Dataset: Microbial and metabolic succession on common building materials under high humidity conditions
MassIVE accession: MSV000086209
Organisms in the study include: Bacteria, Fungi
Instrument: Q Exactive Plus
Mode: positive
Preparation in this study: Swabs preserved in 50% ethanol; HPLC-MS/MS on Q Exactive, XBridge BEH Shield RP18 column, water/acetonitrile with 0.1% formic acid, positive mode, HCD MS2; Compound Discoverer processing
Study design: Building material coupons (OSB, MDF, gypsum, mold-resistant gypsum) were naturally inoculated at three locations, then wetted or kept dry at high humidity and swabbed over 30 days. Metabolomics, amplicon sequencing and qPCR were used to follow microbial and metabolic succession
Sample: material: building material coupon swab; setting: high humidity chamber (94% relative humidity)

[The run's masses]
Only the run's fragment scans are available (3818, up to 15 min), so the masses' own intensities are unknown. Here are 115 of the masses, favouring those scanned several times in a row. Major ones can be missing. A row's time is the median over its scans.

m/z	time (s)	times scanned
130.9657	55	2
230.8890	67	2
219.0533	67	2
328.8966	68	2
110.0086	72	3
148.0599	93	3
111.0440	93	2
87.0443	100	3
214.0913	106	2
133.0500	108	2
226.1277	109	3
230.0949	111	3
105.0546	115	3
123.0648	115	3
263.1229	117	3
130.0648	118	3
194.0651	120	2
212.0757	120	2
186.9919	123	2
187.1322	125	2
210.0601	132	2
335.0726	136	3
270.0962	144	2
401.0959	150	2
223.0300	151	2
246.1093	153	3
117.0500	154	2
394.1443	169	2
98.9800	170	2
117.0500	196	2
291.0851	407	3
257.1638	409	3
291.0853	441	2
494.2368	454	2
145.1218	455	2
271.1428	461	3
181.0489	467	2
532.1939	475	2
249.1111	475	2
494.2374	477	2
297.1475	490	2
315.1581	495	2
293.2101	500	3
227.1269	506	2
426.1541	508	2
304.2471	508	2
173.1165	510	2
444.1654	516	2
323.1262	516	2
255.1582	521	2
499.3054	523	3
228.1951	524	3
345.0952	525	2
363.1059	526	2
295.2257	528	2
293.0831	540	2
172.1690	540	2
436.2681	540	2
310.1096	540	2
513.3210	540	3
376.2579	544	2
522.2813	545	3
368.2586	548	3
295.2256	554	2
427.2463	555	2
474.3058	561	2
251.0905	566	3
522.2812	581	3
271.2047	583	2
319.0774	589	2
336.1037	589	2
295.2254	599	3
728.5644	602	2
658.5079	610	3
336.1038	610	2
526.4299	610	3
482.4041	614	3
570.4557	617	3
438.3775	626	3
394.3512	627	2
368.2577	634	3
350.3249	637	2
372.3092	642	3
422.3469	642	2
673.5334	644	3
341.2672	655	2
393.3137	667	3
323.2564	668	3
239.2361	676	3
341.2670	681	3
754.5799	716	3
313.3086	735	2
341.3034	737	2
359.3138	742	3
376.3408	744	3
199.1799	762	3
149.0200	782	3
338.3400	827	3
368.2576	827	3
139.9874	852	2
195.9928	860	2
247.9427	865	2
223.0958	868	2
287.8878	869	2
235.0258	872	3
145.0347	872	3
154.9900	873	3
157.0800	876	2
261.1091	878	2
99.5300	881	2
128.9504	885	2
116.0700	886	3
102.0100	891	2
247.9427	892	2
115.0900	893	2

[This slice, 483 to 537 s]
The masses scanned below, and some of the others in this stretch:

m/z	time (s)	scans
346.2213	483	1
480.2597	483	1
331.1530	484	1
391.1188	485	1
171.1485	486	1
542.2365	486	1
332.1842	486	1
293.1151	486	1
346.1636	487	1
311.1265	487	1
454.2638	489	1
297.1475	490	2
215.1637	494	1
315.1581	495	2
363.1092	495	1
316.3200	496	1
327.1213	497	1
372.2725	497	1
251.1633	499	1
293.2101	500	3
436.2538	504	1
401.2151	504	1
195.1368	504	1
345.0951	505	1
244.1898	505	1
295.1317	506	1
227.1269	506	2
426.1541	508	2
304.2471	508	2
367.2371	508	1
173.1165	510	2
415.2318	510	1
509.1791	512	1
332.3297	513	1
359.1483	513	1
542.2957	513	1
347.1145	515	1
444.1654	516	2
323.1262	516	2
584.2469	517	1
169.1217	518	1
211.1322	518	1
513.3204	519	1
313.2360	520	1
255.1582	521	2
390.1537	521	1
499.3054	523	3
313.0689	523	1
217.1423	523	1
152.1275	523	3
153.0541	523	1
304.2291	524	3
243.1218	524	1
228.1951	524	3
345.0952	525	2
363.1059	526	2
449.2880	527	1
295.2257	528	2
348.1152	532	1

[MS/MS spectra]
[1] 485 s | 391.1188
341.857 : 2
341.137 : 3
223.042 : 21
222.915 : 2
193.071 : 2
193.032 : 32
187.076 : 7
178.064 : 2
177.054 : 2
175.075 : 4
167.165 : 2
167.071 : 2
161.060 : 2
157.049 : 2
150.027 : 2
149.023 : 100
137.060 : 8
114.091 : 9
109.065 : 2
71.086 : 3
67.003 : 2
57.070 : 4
By mass alone: 114.091 C6H12NO+. Tentative formulas, best first: C20H23O6S+ 0.26. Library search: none.

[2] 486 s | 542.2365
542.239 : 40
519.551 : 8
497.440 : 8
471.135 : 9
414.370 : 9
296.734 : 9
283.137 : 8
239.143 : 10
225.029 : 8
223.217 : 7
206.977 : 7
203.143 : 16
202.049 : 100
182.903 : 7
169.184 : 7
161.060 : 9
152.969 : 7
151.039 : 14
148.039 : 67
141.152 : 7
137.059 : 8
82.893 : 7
[M+H]+ of C29H35NO9; probably 7-deacetylpyripyropene A, CC(=O)OCC1(C)C(OC(C)=O)CCC2(C)C1CC(O)C1(C)Oc3cc(-c4cccnc4)oc(=O)c3C(O)C21 or a near isomer. Class: Steroids and steroid derivatives.
Candidates for C29H35NO9 [M+H]+, with the chance of each: 7-deacetylpyripyropene A, CC(=O)OCC1(C)C(OC(C)=O)CCC2(C)C1CC(O)C1(C)Oc3cc(-c4cccnc4)oc(=O)c3C(O)C21 (0.45) | 1-deacetylpyripyropene A, CC(=O)OCC1(C)C(O)CCC2(C)C1CC(OC(C)=O)C1(C)Oc3cc(-c4cccnc4)oc(=O)c3C(O)C21 (0.21) | 11-deacetyl pyripyropene A, CC(=O)OC1CCC2(C)C(CC(OC(C)=O)C3(C)Oc4cc(-c5cccnc5)oc(=O)c4C(O)C23)C1(C)CO (0.05) | something else (0.29)
Fragment ions: m/z 542.239 C29H36NO9+ precursor | m/z 239.143 C17H19O+ | m/z 206.977 C5H3O9+ | m/z 203.143 C14H19O+ | m/z 202.049 C11H8NO3+ | m/z 161.060 C10H9O2+ | m/z 151.039 C8H7O3+ | m/z 148.039 C8H6NO2+ | m/z 137.059 C8H9O2+

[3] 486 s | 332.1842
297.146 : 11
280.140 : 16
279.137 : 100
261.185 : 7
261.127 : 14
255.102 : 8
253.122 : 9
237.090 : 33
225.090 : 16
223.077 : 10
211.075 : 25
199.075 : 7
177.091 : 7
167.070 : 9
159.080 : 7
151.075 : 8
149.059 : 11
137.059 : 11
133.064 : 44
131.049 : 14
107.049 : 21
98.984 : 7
C19H26NO4+; most likely C19H22O4 as [M+NH4]+. No structure assigned.
Fragment ions: m/z 279.137 C19H19O2+ loss of 2 H2O + NH3 | m/z 261.185 C17H25O2+ loss of C2HNO2 | m/z 261.127 C19H17O+ | m/z 255.102 C16H15O3+ | m/z 253.122 C17H17O2+ | m/z 237.090 C16H13O2+ | m/z 199.075 C13H11O2+ | m/z 177.091 C11H13O2+ | m/z 167.070 C9H11O3+ | m/z 159.080 C11H11O+ | m/z 151.075 C9H11O2+ | m/z 149.059 C9H9O2+ | m/z 137.059 C8H9O2+ | m/z 133.064 C9H9O+ | m/z 131.049 C9H7O+ | m/z 107.049 C7H7O+

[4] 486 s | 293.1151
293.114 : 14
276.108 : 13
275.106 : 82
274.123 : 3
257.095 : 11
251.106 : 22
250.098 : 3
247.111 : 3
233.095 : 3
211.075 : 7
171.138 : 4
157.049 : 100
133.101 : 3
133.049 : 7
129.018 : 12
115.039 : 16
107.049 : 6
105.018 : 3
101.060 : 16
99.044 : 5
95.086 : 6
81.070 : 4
C19H17O3+; most likely C19H16O3 as [M+H]+. No structure assigned.
Fragment ions: m/z 293.114 C19H17O3+ precursor | m/z 275.106 C19H15O2+ loss of H2O | m/z 257.095 C19H13O+ loss of 2 H2O | m/z 251.106 C17H15O2+ loss of C2H2O | m/z 211.075 C14H11O2+ loss of C5H6O | m/z 115.039 C5H7O3+ | m/z 107.049 C7H7O+ | m/z 101.060 C5H9O2+ | m/z 99.044 C5H7O2+ | m/z 95.086 C7H11+

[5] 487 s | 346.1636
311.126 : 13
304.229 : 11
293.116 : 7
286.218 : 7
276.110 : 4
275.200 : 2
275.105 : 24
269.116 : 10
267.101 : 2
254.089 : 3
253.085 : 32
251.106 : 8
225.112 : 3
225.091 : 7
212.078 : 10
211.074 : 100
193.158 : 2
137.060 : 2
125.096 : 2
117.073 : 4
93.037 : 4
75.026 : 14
C19H24NO5+; most likely C19H20O5 as [M+NH4]+. No structure assigned.
Candidates for C19H20O5 [M+NH4]+, with the chance of each: O=C1CCc2ccc(O)c(c2)-c2cc(ccc2O)CC(O)C(O)C1 (0.19) | Casuarinondiol, O=C1CCC(O)Cc2ccc(O)c(c2)-c2cc(ccc2O)CC1O (0.08) | something else (0.73)
Fragment ions: m/z 311.126 C19H19O4+ loss of H2O + NH3 | m/z 293.116 C19H17O3+ loss of 2 H2O + NH3 | m/z 275.105 C19H15O2+ | m/z 269.116 C17H17O3+ loss of C2H7NO2 | m/z 253.085 C16H13O3+ | m/z 251.106 C17H15O2+ | m/z 225.091 C15H13O2+ | m/z 211.074 C14H11O2+

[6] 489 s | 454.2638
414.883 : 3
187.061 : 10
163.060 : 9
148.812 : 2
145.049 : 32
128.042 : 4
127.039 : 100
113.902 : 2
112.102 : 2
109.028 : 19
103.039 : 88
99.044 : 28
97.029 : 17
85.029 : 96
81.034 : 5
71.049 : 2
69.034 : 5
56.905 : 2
C20H40NO10+; most likely C20H36O10 as [M+NH4]+. No structure assigned. Class: Saccharolipids.
Candidates for C20H36O10 [M+NH4]+, with the chance of each: CCCCCC(CC)OC1OC(COC(=O)CC(C)(O)CC(=O)O)C(O)C(O)C1O (0.16) | CCCCCCCCOC1OC(COC(=O)CC(C)(O)CC(=O)O)C(O)C(O)C1O (in silico) (0.03) | something else (0.81)
Fragment ions: m/z 187.061 C8H11O5+ | m/z 163.060 C6H11O5+ | m/z 145.049 C6H9O4+ | m/z 127.039 C6H7O3+ | m/z 109.028 C6H5O2+ | m/z 103.039 C4H7O3+ | m/z 99.044 C5H7O2+ | m/z 97.029 C5H5O2+ | m/z 85.029 C4H5O2+ | m/z 81.034 C5H5O+ | m/z 69.034 C4H5O+

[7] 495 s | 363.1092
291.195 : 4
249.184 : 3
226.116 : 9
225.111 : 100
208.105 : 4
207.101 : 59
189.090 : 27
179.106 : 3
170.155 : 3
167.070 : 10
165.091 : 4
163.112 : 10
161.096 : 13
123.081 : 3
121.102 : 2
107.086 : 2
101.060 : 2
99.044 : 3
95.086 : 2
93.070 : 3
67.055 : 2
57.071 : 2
By mass alone: 163.112 C11H15O+. Tentative formulas, best first: C18H20ClN2O4+ 0.08. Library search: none.

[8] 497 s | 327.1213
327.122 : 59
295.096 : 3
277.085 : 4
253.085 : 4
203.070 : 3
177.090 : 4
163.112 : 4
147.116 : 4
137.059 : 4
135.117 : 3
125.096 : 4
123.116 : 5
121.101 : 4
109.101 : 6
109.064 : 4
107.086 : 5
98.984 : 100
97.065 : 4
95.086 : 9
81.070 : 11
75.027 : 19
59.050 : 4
By mass alone: 109.101 C8H13+, 95.086 C7H11+, 81.070 C6H9+. No formula scored well. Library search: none.

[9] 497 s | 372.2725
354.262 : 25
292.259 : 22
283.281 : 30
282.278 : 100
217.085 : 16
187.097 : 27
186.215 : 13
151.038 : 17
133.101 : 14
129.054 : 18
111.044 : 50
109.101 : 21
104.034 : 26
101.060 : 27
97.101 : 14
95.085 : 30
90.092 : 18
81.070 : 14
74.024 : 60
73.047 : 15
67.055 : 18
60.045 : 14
C20H38NO5+; most likely C20H37NO5 as [M+H]+. No structure assigned.
Fragment ions: m/z 354.262 C20H36NO4+ loss of H2O | m/z 282.278 C18H36NO+ loss of C2H2O4 | m/z 187.097 C9H15O4+ | m/z 151.038 C8H7O3+ | m/z 133.101 C10H13+ | m/z 129.054 C6H9O3+ | m/z 111.044 C6H7O2+ | m/z 109.101 C8H13+ | m/z 104.034 C3H6NO3+ | m/z 101.060 C5H9O2+ | m/z 97.101 C7H13+ | m/z 95.085 C7H11+ | m/z 90.092 C4H12NO+ | m/z 81.070 C6H9+ | m/z 74.024 C2H4NO2+ | m/z 67.055 C5H7+ | m/z 60.045 C2H6NO+

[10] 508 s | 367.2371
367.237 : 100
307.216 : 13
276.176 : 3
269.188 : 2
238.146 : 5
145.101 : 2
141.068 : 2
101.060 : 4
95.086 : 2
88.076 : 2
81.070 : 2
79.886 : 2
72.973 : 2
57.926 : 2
Likely Fumigaclavine C, C=CC(C)(C)c1[nH]c2cccc3c2c1CC1C3C(OC(C)=O)C(C)CN1C (C23H30N2O2, [M+H]+).
Candidates for C23H30N2O2 [M+H]+, with the chance of each: Fumigaclavine C, C=CC(C)(C)c1[nH]c2cccc3c2c1CC1C3C(OC(C)=O)C(C)CN1C (0.71) | something else (0.29)
Fragment ions: m/z 367.237 C23H31N2O2+ precursor | m/z 307.216 C21H27N2+ loss of C2H4O2 | m/z 276.176 C20H22N+ loss of C3H9NO2 | m/z 269.188 C19H25O+ loss of C4H6N2O | m/z 238.146 C16H18N2+• | m/z 145.101 C11H13+ | m/z 101.060 C5H9O2+ | m/z 95.086 C7H11+ | m/z 88.076 C4H10NO+ | m/z 81.070 C6H9+

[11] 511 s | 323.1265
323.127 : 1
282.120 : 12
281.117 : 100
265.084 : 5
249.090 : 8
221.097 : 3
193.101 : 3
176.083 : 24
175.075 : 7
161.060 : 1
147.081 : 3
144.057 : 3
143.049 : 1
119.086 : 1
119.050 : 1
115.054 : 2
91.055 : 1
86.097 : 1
The ion is C20H19O4+.
Candidates for C20H20O5 [M+H-H2O]+, with the chance of each: COc1cc2cc(c1OC)Oc1ccc(cc1)CCC(=O)OCC=C2 (in silico) (0.05) | COc1cc2cc(c1O)Oc1ccc(cc1)CCC(O)=CC(=O)CC2 (0.04) | COc1c(O)cc2cc1Oc1ccc(cc1)CCC(=O)CC(O)C=C2 (in silico) (0.03) | something else (0.88)
Fragment ions: m/z 323.127 C20H19O4+ precursor | m/z 281.117 C18H17O3+ loss of C2H2O | m/z 265.084 C17H13O3+ loss of C3H6O | m/z 249.090 C17H13O2+ loss of C3H6O2 | m/z 176.083 C11H12O2+• | m/z 175.075 C11H11O2+

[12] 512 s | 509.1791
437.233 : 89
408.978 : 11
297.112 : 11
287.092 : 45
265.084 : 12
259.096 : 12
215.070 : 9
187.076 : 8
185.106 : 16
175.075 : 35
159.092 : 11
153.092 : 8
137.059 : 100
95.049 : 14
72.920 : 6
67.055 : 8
By mass alone: 95.049 C6H7O+, 67.055 C5H7+. No formula scored well. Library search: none.

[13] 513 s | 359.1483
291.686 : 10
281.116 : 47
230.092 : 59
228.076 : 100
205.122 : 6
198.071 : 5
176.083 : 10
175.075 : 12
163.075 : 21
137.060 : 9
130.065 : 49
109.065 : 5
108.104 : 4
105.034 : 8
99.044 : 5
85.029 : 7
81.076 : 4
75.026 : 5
[M+H]+ of C21H18N4O2; a weak lead is Fumiquinazoline F, CC1N=C(O)C(Cc2c[nH]c3ccccc23)n2c1nc1ccccc1c2=O or something close to it. Class: Diazanaphthalenes.
Candidates for C21H18N4O2 [M+H]+, with the chance of each: Fumiquinazoline F, CC1N=C(O)C(Cc2c[nH]c3ccccc23)n2c1nc1ccccc1c2=O (0.44) | something else (0.56)
Fragment ions: m/z 281.116 C16H15N3O2+• | m/z 230.092 C12H12N3O2+ | m/z 228.076 C12H10N3O2+ | m/z 176.083 C11H12O2+• | m/z 175.075 C11H11O2+ | m/z 163.075 C10H11O2+ | m/z 137.060 C8H9O2+ | m/z 130.065 C9H8N+ | m/z 109.065 C7H9O+ | m/z 105.034 C7H5O+ | m/z 99.044 C5H7O2+ | m/z 85.029 C4H5O2+

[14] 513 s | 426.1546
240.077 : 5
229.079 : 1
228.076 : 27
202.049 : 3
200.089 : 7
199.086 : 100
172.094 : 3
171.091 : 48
The ion is C24H20N5O3+. Class: Diazanaphthalenes.
Fragment ions: m/z 240.077 C13H10N3O2+ | m/z 228.076 C12H10N3O2+ | m/z 199.086 C12H11N2O+ | m/z 171.091 C11H11N2+

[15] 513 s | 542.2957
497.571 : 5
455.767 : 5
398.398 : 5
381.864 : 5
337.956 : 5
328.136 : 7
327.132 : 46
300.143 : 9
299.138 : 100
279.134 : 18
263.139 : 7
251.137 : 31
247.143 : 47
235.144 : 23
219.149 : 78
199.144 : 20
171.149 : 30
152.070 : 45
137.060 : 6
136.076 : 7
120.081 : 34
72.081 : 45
Best ion formula, uncertain: C28H40N5O6+.
Fragment ions: m/z 299.138 C17H19N2O3+ | m/z 279.134 C14H19N2O4+ | m/z 263.139 C14H19N2O3+ | m/z 247.143 C14H19N2O2+ | m/z 235.144 C13H19N2O2+ | m/z 219.149 C13H19N2O+ | m/z 199.144 C10H19N2O2+ | m/z 171.149 C9H19N2O+ | m/z 152.070 C8H10NO2+ | m/z 137.060 C8H9O2+ | m/z 136.076 C8H10NO+ | m/z 120.081 C8H10N+ | m/z 72.081 C4H10N+

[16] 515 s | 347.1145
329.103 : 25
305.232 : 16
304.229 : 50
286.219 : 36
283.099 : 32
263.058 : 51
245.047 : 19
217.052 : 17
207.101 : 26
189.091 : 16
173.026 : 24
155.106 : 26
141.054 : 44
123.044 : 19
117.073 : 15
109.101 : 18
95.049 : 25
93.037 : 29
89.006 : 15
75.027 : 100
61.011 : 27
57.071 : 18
Precursor loses H2O to 329.103, CH2O2 + H2O to 283.099. By mass alone: 109.101 C8H13+, 95.049 C6H7O+, 57.071 C4H9+. No formula scored well. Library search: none.

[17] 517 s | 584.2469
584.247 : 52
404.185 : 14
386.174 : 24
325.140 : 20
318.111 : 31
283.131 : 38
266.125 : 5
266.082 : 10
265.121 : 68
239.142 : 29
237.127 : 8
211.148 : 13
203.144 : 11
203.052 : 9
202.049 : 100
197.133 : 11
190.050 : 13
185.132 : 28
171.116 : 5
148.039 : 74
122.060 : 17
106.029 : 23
[M+H]+, C31H37NO10, C(C)(=O)OCC1(C)C(OC(C)=O)CCC2(C)C1CC(OC(C)=O)C1(C)Oc3cc(-c4cccnc4)oc(=O)c3C(O)C21, Pyripyropene A [level 2].
Fragment ions: m/z 584.247 C31H38NO10+ precursor | m/z 404.185 C25H26NO4+ | m/z 386.174 C25H24NO3+ | m/z 318.111 C20H16NO3+ | m/z 283.131 C18H19O3+ | m/z 266.082 C16H12NO3+ | m/z 265.121 C18H17O2+ | m/z 239.142 C17H19O+ | m/z 237.127 C17H17O+ | m/z 211.148 C16H19+ | m/z 203.144 C14H19O+ | m/z 202.049 C11H8NO3+ | m/z 197.133 C15H17+ | m/z 190.050 C10H8NO3+ | m/z 185.132 C14H17+ | m/z 171.116 C13H15+ | m/z 148.039 C8H6NO2+ | m/z 122.060 C7H8NO+ | m/z 106.029 C6H4NO+

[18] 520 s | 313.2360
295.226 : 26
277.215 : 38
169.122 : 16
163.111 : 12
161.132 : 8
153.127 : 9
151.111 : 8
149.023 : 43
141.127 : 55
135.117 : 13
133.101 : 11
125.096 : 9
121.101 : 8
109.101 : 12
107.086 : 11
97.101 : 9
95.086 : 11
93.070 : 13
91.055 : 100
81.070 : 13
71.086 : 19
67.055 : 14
The ion is C18H33O4+.
Fragment ions: m/z 295.226 C18H31O3+ loss of H2O | m/z 277.215 C18H29O2+ loss of 2 H2O | m/z 169.122 C10H17O2+ | m/z 163.111 C11H15O+ | m/z 161.132 C12H17+ | m/z 153.127 C10H17O+ | m/z 151.111 C10H15O+ | m/z 141.127 C9H17O+ | m/z 135.117 C10H15+ | m/z 133.101 C10H13+ | m/z 125.096 C8H13O+ | m/z 121.101 C9H13+ | m/z 109.101 C8H13+ | m/z 107.086 C8H11+ | m/z 97.101 C7H13+ | m/z 95.086 C7H11+ | m/z 93.070 C7H9+ | m/z 91.055 C7H7+ | m/z 81.070 C6H9+ | m/z 71.086 C5H11+ | m/z 67.055 C5H7+

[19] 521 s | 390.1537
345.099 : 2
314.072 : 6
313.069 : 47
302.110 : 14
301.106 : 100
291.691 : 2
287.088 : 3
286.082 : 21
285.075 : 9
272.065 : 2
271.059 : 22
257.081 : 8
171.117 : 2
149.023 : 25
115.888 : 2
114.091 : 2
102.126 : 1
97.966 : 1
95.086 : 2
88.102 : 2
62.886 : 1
The ion is C20H24NO7+.
Fragment ions: m/z 313.069 C17H13O6+ | m/z 301.106 C17H17O5+ loss of C3H7NO2 | m/z 286.082 C16H14O5+• | m/z 285.075 C16H13O5+ | m/z 271.059 C15H11O5+ | m/z 257.081 C15H13O4+ | m/z 149.023 C8H5O3+

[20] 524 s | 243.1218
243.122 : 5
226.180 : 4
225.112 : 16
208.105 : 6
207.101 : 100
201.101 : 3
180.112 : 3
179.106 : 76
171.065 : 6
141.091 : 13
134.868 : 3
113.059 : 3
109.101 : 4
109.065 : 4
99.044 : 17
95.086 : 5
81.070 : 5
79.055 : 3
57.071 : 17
C12H19O5+; most likely C12H18O5 as [M+H]+. No structure assigned.
Fragment ions: m/z 243.122 C12H19O5+ precursor | m/z 225.112 C12H17O4+ loss of H2O | m/z 207.101 C12H15O3+ loss of 2 H2O | m/z 179.106 C11H15O2+ loss of CH2O2 + H2O | m/z 171.065 C8H11O4+ loss of C4H8O | m/z 141.091 C8H13O2+ | m/z 109.101 C8H13+ | m/z 109.065 C7H9O+ | m/z 99.044 C5H7O2+ | m/z 95.086 C7H11+ | m/z 81.070 C6H9+ | m/z 57.071 C4H9+

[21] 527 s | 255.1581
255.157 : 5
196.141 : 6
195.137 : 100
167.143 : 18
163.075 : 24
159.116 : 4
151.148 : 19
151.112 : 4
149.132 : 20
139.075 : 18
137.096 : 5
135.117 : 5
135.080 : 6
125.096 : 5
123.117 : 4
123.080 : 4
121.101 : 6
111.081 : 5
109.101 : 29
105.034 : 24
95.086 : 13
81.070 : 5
C14H23O4+; most likely C14H22O4 as [M+H]+. No structure assigned.
Fragment ions: m/z 255.157 C14H23O4+ precursor | m/z 195.137 C12H19O2+ loss of C2H4O2 | m/z 167.143 C11H19O+ loss of C3H4O3 | m/z 159.116 C12H15+ | m/z 151.148 C11H19+ | m/z 149.132 C11H17+ | m/z 139.075 C8H11O2+ | m/z 137.096 C9H13O+ | m/z 135.117 C10H15+ | m/z 135.080 C9H11O+ | m/z 125.096 C8H13O+ | m/z 123.117 C9H15+ | m/z 121.101 C9H13+ | m/z 111.081 C7H11O+ | m/z 109.101 C8H13+ | m/z 105.034 C7H5O+ | m/z 95.086 C7H11+ | m/z 81.070 C6H9+

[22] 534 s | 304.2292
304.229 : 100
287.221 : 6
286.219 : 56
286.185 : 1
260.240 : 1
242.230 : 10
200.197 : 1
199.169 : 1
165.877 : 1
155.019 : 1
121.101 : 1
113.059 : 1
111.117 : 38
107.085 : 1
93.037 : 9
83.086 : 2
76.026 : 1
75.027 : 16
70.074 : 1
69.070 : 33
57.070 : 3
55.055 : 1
Precursor loses H2O to 286.219. Tentative formulas, best first: C16H34NO2S+ 0.53. The first would be C16H33NO2S as [M+H]+. Under C16H34NO2S+: assigned product ions: 286.219 C16H32NOS+, 111.117 C8H15+, 93.037 C3H9OS+, 75.027 C3H7S+, 69.070 C5H9+, 57.070 C4H9+. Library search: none.

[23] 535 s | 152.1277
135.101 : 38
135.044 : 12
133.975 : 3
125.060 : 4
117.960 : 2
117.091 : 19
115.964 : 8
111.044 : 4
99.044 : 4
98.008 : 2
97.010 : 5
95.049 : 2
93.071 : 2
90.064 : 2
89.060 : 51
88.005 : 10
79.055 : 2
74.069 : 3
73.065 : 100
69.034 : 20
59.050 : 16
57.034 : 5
Likely 2-(2-Ethoxyethoxy)ethanol, CCOCCOCCO (C6H14O3, [M+NH4]+). Class: Organooxygen compounds.
Candidates for C6H14O3 [M+NH4]+, with the chance of each: 2-(2-Ethoxyethoxy)ethanol, CCOCCOCCO (0.78) | something else (0.22)
Fragment ions: m/z 135.101 C6H15O3+ loss of NH3 | m/z 117.091 C6H13O2+ loss of H2O + NH3 | m/z 89.060 C4H9O2+ | m/z 73.065 C4H9O+ | m/z 69.034 C4H5O+ | m/z 59.050 C3H7O+ | m/z 57.034 C3H5O+

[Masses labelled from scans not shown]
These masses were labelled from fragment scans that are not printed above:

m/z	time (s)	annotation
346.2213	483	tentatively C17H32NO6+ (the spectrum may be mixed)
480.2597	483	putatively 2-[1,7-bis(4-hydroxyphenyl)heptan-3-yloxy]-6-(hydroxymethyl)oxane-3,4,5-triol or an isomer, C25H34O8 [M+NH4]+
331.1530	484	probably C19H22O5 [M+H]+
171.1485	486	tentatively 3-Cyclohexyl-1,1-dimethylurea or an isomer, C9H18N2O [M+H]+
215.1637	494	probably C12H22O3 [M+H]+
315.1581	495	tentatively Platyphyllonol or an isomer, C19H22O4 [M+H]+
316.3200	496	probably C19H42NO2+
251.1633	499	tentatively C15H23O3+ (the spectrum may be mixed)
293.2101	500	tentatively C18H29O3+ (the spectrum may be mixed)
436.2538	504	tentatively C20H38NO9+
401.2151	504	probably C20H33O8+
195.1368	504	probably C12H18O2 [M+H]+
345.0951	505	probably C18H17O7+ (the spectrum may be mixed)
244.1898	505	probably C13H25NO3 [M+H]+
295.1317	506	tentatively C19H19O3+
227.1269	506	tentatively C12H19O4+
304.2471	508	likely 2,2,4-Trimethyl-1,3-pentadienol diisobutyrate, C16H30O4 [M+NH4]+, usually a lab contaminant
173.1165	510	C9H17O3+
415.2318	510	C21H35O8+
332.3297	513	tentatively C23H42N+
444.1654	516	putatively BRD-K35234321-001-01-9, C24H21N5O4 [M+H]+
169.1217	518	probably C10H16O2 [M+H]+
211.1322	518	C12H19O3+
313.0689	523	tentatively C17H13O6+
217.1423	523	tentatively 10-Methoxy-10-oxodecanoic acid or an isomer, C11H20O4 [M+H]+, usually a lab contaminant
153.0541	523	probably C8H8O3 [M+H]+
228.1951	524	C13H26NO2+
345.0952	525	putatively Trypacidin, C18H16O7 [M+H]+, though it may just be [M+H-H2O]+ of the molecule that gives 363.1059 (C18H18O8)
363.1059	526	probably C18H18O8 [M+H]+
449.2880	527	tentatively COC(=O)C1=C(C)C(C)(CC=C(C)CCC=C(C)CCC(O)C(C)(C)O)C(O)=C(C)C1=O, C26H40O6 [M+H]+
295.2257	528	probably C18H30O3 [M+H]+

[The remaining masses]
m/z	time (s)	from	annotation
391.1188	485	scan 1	not assigned
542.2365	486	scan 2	likely 7-deacetylpyripyropene A or an isomer, C29H35NO9 [M+H]+
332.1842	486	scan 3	probably C19H22O4 [M+NH4]+
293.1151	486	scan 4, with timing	probably [M+H-2H2O]+ of the molecule that gives 346.1636 (C19H20O5)
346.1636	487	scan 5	probably C19H20O5 [M+NH4]+
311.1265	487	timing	probably [M+H-H2O]+ of the molecule that gives 346.1636 (C19H20O5)
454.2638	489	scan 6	probably C20H36O10 [M+NH4]+
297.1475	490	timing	probably [M+H-H2O]+ of the molecule that gives 332.1842 (C19H22O4)
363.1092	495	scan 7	not assigned
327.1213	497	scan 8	not assigned
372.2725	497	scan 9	probably C20H37NO5 [M+H]+
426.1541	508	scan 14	C24H20N5O3+
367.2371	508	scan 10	likely Fumigaclavine C, C23H30N2O2 [M+H]+
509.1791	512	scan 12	not assigned
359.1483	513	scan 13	tentatively Fumiquinazoline F or an isomer, C21H18N4O2 [M+H]+
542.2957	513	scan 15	tentatively C28H40N5O6+
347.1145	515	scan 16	not assigned
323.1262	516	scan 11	C20H19O4+
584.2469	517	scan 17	putatively Pyripyropene A, C31H37NO10 [M+H]+
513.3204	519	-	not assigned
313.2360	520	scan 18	C18H33O4+
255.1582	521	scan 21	probably C14H22O4 [M+H]+
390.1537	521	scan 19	C20H24NO7+
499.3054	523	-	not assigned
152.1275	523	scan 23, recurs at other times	likely 2-(2-Ethoxyethoxy)ethanol, C6H14O3 [M+NH4]+, usually a lab contaminant (perhaps background, or a peak's tail)
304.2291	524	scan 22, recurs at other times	not assigned (perhaps background, or a peak's tail)
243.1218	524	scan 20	probably C12H18O5 [M+H]+
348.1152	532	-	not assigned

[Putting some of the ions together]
- At 486 s, 2 masses probably come from one molecule, C19H22O4: 332.1842 [M+NH4]+ and 297.1475 [M+H-H2O]+.
- At 487 s, 3 masses probably come from one molecule, C19H20O5: 346.1636 [M+NH4]+, 311.1265 [M+H-H2O]+ and 293.1151 [M+H-2H2O]+.